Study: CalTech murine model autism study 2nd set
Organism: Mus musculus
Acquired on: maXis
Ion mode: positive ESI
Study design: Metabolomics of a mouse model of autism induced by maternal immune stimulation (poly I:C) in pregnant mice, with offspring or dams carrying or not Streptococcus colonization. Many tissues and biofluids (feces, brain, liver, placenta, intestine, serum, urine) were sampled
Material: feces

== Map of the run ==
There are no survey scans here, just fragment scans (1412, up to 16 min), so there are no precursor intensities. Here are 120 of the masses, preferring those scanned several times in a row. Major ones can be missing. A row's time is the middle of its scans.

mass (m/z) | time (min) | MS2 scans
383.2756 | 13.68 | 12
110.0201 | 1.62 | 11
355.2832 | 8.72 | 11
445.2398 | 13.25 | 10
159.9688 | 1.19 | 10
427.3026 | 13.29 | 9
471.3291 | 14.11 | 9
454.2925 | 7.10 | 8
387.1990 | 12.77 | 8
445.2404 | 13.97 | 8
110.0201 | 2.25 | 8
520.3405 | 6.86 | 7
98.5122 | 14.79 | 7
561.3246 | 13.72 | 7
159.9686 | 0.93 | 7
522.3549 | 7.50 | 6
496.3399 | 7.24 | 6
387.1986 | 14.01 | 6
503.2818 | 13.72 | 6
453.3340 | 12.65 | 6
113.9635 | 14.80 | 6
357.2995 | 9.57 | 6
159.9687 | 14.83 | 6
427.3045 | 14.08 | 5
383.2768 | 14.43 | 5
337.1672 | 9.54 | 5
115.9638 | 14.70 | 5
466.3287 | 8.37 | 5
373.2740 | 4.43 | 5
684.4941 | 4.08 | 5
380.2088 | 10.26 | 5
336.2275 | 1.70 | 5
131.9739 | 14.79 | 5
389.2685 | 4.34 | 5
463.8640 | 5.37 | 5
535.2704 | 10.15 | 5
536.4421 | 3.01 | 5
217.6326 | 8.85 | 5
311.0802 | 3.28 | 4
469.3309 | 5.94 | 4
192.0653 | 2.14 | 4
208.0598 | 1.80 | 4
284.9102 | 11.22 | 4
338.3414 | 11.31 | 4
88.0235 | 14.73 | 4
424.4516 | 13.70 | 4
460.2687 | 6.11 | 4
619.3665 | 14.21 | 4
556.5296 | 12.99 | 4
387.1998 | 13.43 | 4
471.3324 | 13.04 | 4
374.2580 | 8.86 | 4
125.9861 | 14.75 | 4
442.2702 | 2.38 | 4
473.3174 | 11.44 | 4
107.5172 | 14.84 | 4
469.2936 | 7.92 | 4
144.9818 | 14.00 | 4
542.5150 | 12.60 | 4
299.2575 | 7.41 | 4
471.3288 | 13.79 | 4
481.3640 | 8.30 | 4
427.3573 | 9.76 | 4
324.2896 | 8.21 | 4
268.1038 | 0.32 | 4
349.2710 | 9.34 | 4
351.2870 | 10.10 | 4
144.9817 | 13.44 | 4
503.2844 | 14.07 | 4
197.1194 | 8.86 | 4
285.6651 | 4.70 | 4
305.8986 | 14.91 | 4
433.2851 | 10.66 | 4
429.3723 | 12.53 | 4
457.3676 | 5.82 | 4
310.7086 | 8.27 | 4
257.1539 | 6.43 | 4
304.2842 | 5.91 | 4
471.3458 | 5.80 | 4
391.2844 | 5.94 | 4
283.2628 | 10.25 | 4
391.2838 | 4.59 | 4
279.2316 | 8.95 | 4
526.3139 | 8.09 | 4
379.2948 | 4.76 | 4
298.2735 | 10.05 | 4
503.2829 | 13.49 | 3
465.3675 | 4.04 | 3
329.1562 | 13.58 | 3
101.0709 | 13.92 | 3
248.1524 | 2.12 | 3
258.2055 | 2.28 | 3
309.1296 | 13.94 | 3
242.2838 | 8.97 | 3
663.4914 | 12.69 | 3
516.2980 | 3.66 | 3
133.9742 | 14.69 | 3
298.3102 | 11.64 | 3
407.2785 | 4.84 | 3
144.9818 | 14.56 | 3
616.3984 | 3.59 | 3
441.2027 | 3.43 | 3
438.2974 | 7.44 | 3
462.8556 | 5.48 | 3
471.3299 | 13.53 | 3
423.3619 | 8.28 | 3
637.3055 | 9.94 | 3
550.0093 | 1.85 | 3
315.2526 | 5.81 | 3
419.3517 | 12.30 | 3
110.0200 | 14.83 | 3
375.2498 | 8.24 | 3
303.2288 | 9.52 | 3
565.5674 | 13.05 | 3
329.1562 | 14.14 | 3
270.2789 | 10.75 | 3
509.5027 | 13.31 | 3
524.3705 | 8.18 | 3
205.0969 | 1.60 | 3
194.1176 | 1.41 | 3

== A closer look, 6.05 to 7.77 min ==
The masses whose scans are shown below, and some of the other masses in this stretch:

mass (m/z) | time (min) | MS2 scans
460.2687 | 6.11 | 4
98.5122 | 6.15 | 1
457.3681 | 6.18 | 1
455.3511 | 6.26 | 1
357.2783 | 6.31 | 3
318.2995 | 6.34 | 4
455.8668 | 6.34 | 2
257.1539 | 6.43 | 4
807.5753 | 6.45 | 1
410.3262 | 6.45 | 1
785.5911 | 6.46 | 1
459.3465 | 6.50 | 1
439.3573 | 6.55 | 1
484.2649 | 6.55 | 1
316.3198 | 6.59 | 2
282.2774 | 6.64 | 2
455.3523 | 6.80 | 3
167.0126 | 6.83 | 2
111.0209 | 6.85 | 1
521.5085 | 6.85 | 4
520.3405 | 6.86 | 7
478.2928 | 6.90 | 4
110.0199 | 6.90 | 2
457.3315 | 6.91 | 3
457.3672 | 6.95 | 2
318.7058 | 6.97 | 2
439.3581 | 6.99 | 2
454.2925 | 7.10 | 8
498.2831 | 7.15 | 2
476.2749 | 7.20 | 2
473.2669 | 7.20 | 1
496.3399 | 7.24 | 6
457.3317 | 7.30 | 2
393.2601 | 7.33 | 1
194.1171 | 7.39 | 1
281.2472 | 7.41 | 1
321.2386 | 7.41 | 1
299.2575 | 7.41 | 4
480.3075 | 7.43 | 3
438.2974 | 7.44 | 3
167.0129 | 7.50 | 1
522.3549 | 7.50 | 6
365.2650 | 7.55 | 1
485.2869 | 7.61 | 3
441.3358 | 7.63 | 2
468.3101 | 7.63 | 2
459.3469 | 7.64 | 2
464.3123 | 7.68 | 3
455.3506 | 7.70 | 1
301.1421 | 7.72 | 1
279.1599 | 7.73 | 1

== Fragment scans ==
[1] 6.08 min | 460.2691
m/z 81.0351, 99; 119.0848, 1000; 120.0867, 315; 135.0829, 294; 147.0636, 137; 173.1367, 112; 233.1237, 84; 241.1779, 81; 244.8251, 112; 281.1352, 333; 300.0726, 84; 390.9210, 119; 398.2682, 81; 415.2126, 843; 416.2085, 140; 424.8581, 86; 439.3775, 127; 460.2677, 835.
Tentative composition C26H38NO6+. A better scan would help confirm this. Confidence 0.80.
Fragment ions:
- 119.0848 C9H11+
- 398.2682 C25H36NO3+ (CH2O3 lost)
- 415.2126 C24H31O6+ (C2H7N lost)
- 416.2085 C23H30NO6+ (C3H8 lost)
- 460.2677 C26H38NO6+ (precursor)

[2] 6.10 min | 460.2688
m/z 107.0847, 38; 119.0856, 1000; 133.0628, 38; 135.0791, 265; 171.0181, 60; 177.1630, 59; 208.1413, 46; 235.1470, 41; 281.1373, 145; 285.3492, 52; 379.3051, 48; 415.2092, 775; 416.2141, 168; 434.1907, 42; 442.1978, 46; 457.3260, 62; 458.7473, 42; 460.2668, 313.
Tentative composition C26H38NO6+. A better scan would help confirm this. Confidence 0.78.
Fragment ions:
- 119.0856 C9H11+
- 177.1630 C13H21+
- 235.1470 C18H19+
- 281.1373 C15H21O5+
- 415.2092 C24H31O6+ (C2H7N lost)
- 460.2668 C26H38NO6+ (precursor)

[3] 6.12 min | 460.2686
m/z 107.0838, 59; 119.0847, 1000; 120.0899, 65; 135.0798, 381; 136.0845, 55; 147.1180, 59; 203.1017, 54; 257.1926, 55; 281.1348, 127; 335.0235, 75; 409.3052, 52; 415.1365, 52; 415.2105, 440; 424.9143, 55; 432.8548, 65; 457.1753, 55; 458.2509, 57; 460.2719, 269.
Tentative composition C26H38NO6+. A better scan would help confirm this. Confidence 0.76.
Fragment ions:
- 119.0847 C9H11+
- 135.0798 C9H11O+
- 147.1180 C11H15+
- 415.2105 C24H31O6+ (C2H7N lost)
- 460.2719 C26H38NO6+ (precursor)

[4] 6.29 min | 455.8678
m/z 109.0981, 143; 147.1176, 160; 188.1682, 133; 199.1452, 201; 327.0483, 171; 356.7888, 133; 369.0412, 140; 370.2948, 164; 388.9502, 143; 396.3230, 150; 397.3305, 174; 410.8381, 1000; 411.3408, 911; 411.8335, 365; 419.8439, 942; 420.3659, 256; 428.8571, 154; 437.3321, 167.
Tentative composition C12H6BrCl2KN5O3+. Some main peaks are unassigned, so the spectrum may be mixed.

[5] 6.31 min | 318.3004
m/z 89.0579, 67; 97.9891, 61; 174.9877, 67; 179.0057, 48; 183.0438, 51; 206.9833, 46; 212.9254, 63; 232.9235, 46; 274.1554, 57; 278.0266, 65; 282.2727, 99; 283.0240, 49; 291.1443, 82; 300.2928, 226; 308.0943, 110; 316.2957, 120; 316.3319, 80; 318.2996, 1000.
Composition C18H40NO3+; not identified further.

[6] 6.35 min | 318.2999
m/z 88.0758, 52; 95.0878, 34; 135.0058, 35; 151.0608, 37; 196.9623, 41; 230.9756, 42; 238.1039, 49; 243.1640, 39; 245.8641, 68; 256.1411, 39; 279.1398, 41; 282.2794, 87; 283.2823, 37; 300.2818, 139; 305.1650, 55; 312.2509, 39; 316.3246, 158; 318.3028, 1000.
Tentative composition C18H40NO3+.

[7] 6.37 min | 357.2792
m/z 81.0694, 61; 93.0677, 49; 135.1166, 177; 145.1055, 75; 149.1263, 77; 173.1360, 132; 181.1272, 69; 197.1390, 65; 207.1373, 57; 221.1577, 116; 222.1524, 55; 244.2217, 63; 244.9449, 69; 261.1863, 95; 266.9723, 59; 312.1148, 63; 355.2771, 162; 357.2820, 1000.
Tentative composition C24H37O2+.

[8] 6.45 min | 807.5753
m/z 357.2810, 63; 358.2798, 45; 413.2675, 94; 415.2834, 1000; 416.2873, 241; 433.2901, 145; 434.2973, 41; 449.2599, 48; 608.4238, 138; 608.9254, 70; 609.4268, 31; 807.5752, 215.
Composition C48H80NaO8+; not identified further. Confidence 1.00. Class: Steroids and steroid derivatives.
Fragment ions:
- 357.2810 C24H37O2+
- 807.5752 C48H80NaO8+ (precursor)

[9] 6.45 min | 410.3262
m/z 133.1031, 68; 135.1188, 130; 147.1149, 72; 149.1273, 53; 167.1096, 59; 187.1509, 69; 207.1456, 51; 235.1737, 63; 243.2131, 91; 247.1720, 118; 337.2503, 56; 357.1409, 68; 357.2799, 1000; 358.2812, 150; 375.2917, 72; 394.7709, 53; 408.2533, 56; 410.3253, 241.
Composition C24H44NO4+; not identified further. Confidence 1.00.
Fragment ions:
- 357.2799 C24H37O2+ (2 H2O + NH3 lost)
- 375.2917 C24H39O3+ (H2O + NH3 lost)
- 410.3253 C24H44NO4+ (precursor)

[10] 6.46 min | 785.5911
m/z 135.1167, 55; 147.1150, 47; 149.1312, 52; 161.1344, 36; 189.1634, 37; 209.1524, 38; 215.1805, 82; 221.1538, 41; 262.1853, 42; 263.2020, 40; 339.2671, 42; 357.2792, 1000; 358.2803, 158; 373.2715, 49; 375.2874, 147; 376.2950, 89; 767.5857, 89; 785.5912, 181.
Composition C48H81O8+; not identified further. Confidence 1.00. Class: Steroids and steroid derivatives.
Fragment ions:
- 135.1167 C10H15+
- 215.1805 C16H23+
- 221.1538 C14H21O2+
- 339.2671 C24H35O+
- 357.2792 C24H37O2+
- 373.2715 C24H37O3+
- 375.2874 C24H39O3+
- 767.5857 C48H79O7+ (H2O lost)
- 785.5912 C48H81O8+ (precursor)

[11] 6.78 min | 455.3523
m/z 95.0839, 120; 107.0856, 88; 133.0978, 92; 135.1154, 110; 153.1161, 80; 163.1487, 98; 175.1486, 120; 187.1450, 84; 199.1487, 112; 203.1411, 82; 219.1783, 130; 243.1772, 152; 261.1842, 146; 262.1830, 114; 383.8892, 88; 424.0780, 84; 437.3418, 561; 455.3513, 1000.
Composition C30H47O3+; not identified further.

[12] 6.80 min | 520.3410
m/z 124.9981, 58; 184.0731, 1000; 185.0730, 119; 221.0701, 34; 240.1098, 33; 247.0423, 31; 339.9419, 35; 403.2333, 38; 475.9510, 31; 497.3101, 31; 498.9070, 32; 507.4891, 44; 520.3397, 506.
Tentatively the lipid LPC 18:2 (C26H50NO7P, [M+H]+). Confidence 0.58.
Fragment ions:
- 184.0731 C5H15NO4P+
- 520.3397 C26H51NO7P+ (precursor)

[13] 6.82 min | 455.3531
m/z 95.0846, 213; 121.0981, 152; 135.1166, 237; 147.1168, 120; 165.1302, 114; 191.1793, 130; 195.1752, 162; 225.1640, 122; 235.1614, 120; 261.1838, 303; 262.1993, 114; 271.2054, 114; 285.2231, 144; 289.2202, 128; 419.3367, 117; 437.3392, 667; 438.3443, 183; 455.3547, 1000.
Composition C30H47O3+; not identified further.

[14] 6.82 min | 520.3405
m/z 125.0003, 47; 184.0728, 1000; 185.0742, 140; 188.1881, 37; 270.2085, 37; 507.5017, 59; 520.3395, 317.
Tentatively the lipid LPC 18:2 (C26H50NO7P, [M+H]+). A better scan would help confirm this. Confidence 0.56.
Fragment ions:
- 125.0003 C2H6O4P+
- 184.0728 C5H15NO4P+
- 520.3395 C26H51NO7P+ (precursor)

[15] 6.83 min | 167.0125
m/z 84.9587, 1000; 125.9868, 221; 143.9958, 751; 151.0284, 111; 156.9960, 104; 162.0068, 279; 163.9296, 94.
Likely inorganic or metal-containing ion. Confidence 0.80.

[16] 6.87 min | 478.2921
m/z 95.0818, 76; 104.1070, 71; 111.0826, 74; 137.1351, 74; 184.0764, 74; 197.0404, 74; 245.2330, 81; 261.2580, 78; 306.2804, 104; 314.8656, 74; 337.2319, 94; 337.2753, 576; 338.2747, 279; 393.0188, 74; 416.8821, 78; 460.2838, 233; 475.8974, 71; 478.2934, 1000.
Tentative composition C23H45NO7P+. Confidence 0.75.
Fragment ions:
- 104.1070 C5H14NO+
- 184.0764 C12H10NO+
- 261.2580 C19H33+
- 306.2804 C20H36NO+
- 337.2753 C21H37O3+
- 460.2838 C23H43NO6P+ (H2O lost)
- 478.2934 C23H45NO7P+ (precursor)

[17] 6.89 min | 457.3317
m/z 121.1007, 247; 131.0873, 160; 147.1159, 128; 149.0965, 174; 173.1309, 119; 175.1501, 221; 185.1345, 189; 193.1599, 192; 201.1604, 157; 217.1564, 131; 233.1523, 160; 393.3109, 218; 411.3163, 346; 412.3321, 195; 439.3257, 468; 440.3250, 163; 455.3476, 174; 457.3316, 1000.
Tentative composition C29H45O4+. A better scan would help confirm this.

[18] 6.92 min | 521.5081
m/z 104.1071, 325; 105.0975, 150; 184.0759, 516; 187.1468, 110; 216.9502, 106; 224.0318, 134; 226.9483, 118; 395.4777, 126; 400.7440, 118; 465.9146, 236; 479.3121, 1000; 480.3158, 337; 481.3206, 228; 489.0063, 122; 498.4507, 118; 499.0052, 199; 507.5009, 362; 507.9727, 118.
Fragments with one fitting formula: 104.1071 C5H14NO+. Commonly read as 104.1071 (choline), though other structures fit. Formula: undetermined. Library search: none.

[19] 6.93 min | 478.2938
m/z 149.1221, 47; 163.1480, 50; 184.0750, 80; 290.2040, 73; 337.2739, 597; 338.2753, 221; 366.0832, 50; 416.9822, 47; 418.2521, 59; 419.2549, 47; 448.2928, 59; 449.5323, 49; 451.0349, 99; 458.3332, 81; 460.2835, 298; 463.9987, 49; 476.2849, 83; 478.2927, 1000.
Tentative composition C23H45NO7P+. Confidence 0.82.
Fragment ions:
- 163.1480 C12H19+
- 337.2739 C21H37O3+
- 419.2549 C21H40O6P+ (C2H5NO lost)
- 460.2835 C23H43NO6P+ (H2O lost)
- 478.2927 C23H45NO7P+ (precursor)

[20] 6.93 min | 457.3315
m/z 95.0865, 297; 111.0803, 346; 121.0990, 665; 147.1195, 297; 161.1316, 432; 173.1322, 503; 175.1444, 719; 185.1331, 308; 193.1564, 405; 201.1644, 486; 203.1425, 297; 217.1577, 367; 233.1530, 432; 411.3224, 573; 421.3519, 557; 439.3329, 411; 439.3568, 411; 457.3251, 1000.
Fragments with one fitting formula: 95.0865 C7H11+. Formula: undetermined. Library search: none.

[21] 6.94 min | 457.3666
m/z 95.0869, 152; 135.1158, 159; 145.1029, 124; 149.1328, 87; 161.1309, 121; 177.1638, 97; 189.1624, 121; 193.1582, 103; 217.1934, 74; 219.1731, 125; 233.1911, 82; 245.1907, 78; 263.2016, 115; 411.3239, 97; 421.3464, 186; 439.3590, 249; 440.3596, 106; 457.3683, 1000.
Likely formula C30H48O3 ([M+H]+, ion C30H49O3+). Confidence 0.91.
Fragment ions:
- 95.0869 C7H11+
- 149.1328 C11H17+
- 177.1638 C13H21+
- 193.1582 C13H21O+
- 219.1731 C15H23O+
- 233.1911 C16H25O+
- 245.1907 C17H25O+
- 263.2016 C17H27O2+
- 411.3239 C28H43O2+ (C2H6O lost)
- 421.3464 C30H45O+ (2 H2O lost)
- 439.3590 C30H47O2+ (H2O lost)
- 457.3683 C30H49O3+ (precursor)

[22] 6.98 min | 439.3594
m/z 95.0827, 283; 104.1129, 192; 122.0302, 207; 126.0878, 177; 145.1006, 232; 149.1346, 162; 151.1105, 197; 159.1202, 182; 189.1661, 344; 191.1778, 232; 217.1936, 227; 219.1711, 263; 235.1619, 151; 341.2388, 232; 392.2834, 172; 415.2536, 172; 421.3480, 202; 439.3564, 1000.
Tentative composition C30H47O2+. Some main peaks are unassigned, so the spectrum may be mixed.

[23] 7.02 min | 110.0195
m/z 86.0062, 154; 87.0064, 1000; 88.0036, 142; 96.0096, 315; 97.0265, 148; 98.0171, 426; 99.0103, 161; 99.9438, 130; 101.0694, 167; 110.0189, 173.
Likely inorganic or metal-containing ion. Confidence 0.81.

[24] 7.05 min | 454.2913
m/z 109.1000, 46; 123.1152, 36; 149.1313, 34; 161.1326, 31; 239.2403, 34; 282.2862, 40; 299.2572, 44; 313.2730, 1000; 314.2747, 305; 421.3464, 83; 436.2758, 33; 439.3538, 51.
Lipid: LPE 16:0 (C21H44NO7P, [M+H]+).
Fragment ions:
- 299.2572 C18H35O3+
- 313.2730 C19H37O3+

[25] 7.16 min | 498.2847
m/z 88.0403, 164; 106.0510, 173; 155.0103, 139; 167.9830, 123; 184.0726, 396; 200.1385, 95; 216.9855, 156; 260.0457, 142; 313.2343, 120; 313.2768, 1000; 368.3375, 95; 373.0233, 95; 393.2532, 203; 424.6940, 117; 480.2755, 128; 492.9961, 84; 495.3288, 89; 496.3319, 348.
Composition C22H45NO9P+; not identified further.

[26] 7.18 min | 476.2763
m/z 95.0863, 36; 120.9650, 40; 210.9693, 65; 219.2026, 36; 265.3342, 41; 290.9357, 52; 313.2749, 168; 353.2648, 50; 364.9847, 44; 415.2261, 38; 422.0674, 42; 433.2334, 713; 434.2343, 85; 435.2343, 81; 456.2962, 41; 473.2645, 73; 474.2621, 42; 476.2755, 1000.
Probably LPE 16:0, C21H44NO7P, as [M+Na]+. Confidence 0.75.
Fragment ions:
- 95.0863 C7H11+
- 313.2749 C19H37O3+
- 353.2648 C19H38NaO4+
- 433.2334 C19H39NaO7P+ (C2H5N lost)
- 476.2755 C21H44NNaO7P+ (precursor)

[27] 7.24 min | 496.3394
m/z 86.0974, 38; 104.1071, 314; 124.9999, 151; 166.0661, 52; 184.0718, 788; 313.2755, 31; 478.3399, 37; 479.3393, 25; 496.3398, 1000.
LPC 16:0, C24H50NO7P, [M+H]+; lysophosphatidylcholine by its class-specific fragments.
Fragment ions:
- 86.0974 C5H12N+
- 104.1071 C5H14NO+
- 124.9999 C2H6O4P+
- 166.0661 C12H8N+
- 496.3398 C24H51NO7P+ (precursor)

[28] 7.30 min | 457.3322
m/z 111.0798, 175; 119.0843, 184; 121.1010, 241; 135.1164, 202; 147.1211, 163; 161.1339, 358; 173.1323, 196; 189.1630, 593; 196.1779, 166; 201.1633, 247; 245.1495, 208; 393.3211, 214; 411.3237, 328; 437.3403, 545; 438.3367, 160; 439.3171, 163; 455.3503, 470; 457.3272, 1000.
Fragments with one fitting formula: 161.1339 C12H17+, 121.1010 C9H13+. Formula: undetermined. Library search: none.

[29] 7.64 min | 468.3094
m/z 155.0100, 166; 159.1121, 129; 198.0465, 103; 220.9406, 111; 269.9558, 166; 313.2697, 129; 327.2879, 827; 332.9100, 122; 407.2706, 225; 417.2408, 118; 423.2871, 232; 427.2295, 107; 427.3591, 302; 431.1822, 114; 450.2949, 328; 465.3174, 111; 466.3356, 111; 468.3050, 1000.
Fragments are those of a lysophosphatidylethanolamine. Mass fits LPE 17:0, C22H46NO7P, as [M+H]+.
Fragment ions:
- 155.0100 C3H8O5P+
- 327.2879 C20H39O3+
- 423.2871 C21H44O6P+ (CH3NO lost)
- 468.3050 C22H47NO7P+ (precursor)

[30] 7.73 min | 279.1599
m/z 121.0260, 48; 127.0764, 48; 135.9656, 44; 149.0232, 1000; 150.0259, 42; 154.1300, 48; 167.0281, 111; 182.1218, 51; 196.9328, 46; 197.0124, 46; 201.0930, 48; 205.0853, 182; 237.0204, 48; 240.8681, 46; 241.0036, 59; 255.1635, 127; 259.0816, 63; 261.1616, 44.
Likely formula C16H22O4 ([M+H]+, ion C16H23O4+). Confidence 0.99.
Fragment ions:
- 127.0764 C7H11O2+
- 149.0232 C8H5O3+
- 205.0853 C12H13O3+ (C4H10O lost)
Chance of each structure for C16H22O4 [M+H]+:
- 16% Dibutyl phthalate, CCCCOC(=O)c1ccccc1C(=O)OCCCC
- 10% Butyl isobutyl phthalate, CCCCOC(=O)c1ccccc1C(=O)OCC(C)C
- 3% Diisobutyl phthalate, CC(C)COC(=O)c1ccccc1C(=O)OCC(C)C
- 3% Octyl hydrogen phthalate, CCCCCCCCOC(=O)c1ccccc1C(=O)O
- 68% other

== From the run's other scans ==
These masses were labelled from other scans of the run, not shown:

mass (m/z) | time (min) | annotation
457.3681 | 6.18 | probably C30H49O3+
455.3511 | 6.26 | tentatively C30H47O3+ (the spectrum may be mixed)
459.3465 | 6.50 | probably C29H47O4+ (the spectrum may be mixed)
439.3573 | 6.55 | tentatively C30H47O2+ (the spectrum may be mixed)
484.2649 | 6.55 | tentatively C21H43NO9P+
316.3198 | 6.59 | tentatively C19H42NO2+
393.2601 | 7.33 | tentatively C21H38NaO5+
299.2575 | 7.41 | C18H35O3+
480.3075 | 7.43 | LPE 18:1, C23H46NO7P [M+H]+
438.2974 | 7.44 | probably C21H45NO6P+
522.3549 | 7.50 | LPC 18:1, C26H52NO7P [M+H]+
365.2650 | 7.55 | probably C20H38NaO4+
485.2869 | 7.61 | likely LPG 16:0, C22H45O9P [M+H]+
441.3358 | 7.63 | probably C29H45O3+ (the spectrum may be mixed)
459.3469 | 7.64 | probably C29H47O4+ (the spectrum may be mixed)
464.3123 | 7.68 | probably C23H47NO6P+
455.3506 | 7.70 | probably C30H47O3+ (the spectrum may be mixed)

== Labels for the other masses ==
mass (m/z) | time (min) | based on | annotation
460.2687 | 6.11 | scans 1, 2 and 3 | tentatively C26H38NO6+
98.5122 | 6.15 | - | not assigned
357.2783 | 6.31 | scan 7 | tentatively C24H37O2+
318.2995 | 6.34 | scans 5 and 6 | probably C18H40NO3+
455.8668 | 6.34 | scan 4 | tentatively C12H6BrCl2KN5O3+ (the spectrum may be mixed)
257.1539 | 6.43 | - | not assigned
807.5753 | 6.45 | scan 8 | C48H80NaO8+
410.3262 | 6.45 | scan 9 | C24H44NO4+
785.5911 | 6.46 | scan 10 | C48H81O8+
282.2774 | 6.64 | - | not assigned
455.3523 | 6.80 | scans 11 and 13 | probably C30H47O3+
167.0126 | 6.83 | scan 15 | probably an inorganic or metal-containing ion
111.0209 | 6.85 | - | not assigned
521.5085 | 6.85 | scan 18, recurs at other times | not assigned (perhaps background, or a peak's tail)
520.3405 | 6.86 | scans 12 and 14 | tentatively LPC 18:2, C26H50NO7P [M+H]+
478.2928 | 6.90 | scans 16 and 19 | tentatively C23H45NO7P+
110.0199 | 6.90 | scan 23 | probably an inorganic or metal-containing ion
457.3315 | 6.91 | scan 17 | tentatively C29H45O4+
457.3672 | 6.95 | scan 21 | probably C30H48O3 [M+H]+
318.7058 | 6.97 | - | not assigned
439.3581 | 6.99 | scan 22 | tentatively C30H47O2+ (the spectrum may be mixed)
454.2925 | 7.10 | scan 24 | LPE 16:0, C21H44NO7P [M+H]+
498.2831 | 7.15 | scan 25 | probably C22H45NO9P+
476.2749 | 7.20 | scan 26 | likely LPE 16:0, C21H44NO7P [M+Na]+
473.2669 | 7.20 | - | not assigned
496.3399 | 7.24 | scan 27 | LPC 16:0, C24H50NO7P [M+H]+
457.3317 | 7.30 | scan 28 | not assigned
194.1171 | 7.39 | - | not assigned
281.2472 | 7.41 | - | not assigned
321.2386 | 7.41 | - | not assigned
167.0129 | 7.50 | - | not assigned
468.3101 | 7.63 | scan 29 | LPE 17:0, C22H46NO7P [M+H]+
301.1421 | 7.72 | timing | probably [M+Na]+ of the molecule that gives 279.1599 (C16H22O4)
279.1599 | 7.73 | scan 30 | probably C16H22O4 [M+H]+

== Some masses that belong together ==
- At 7.73 min, 2 masses probably come from one molecule, C16H22O4: 279.1599 [M+H]+ and 301.1421 [M+Na]+.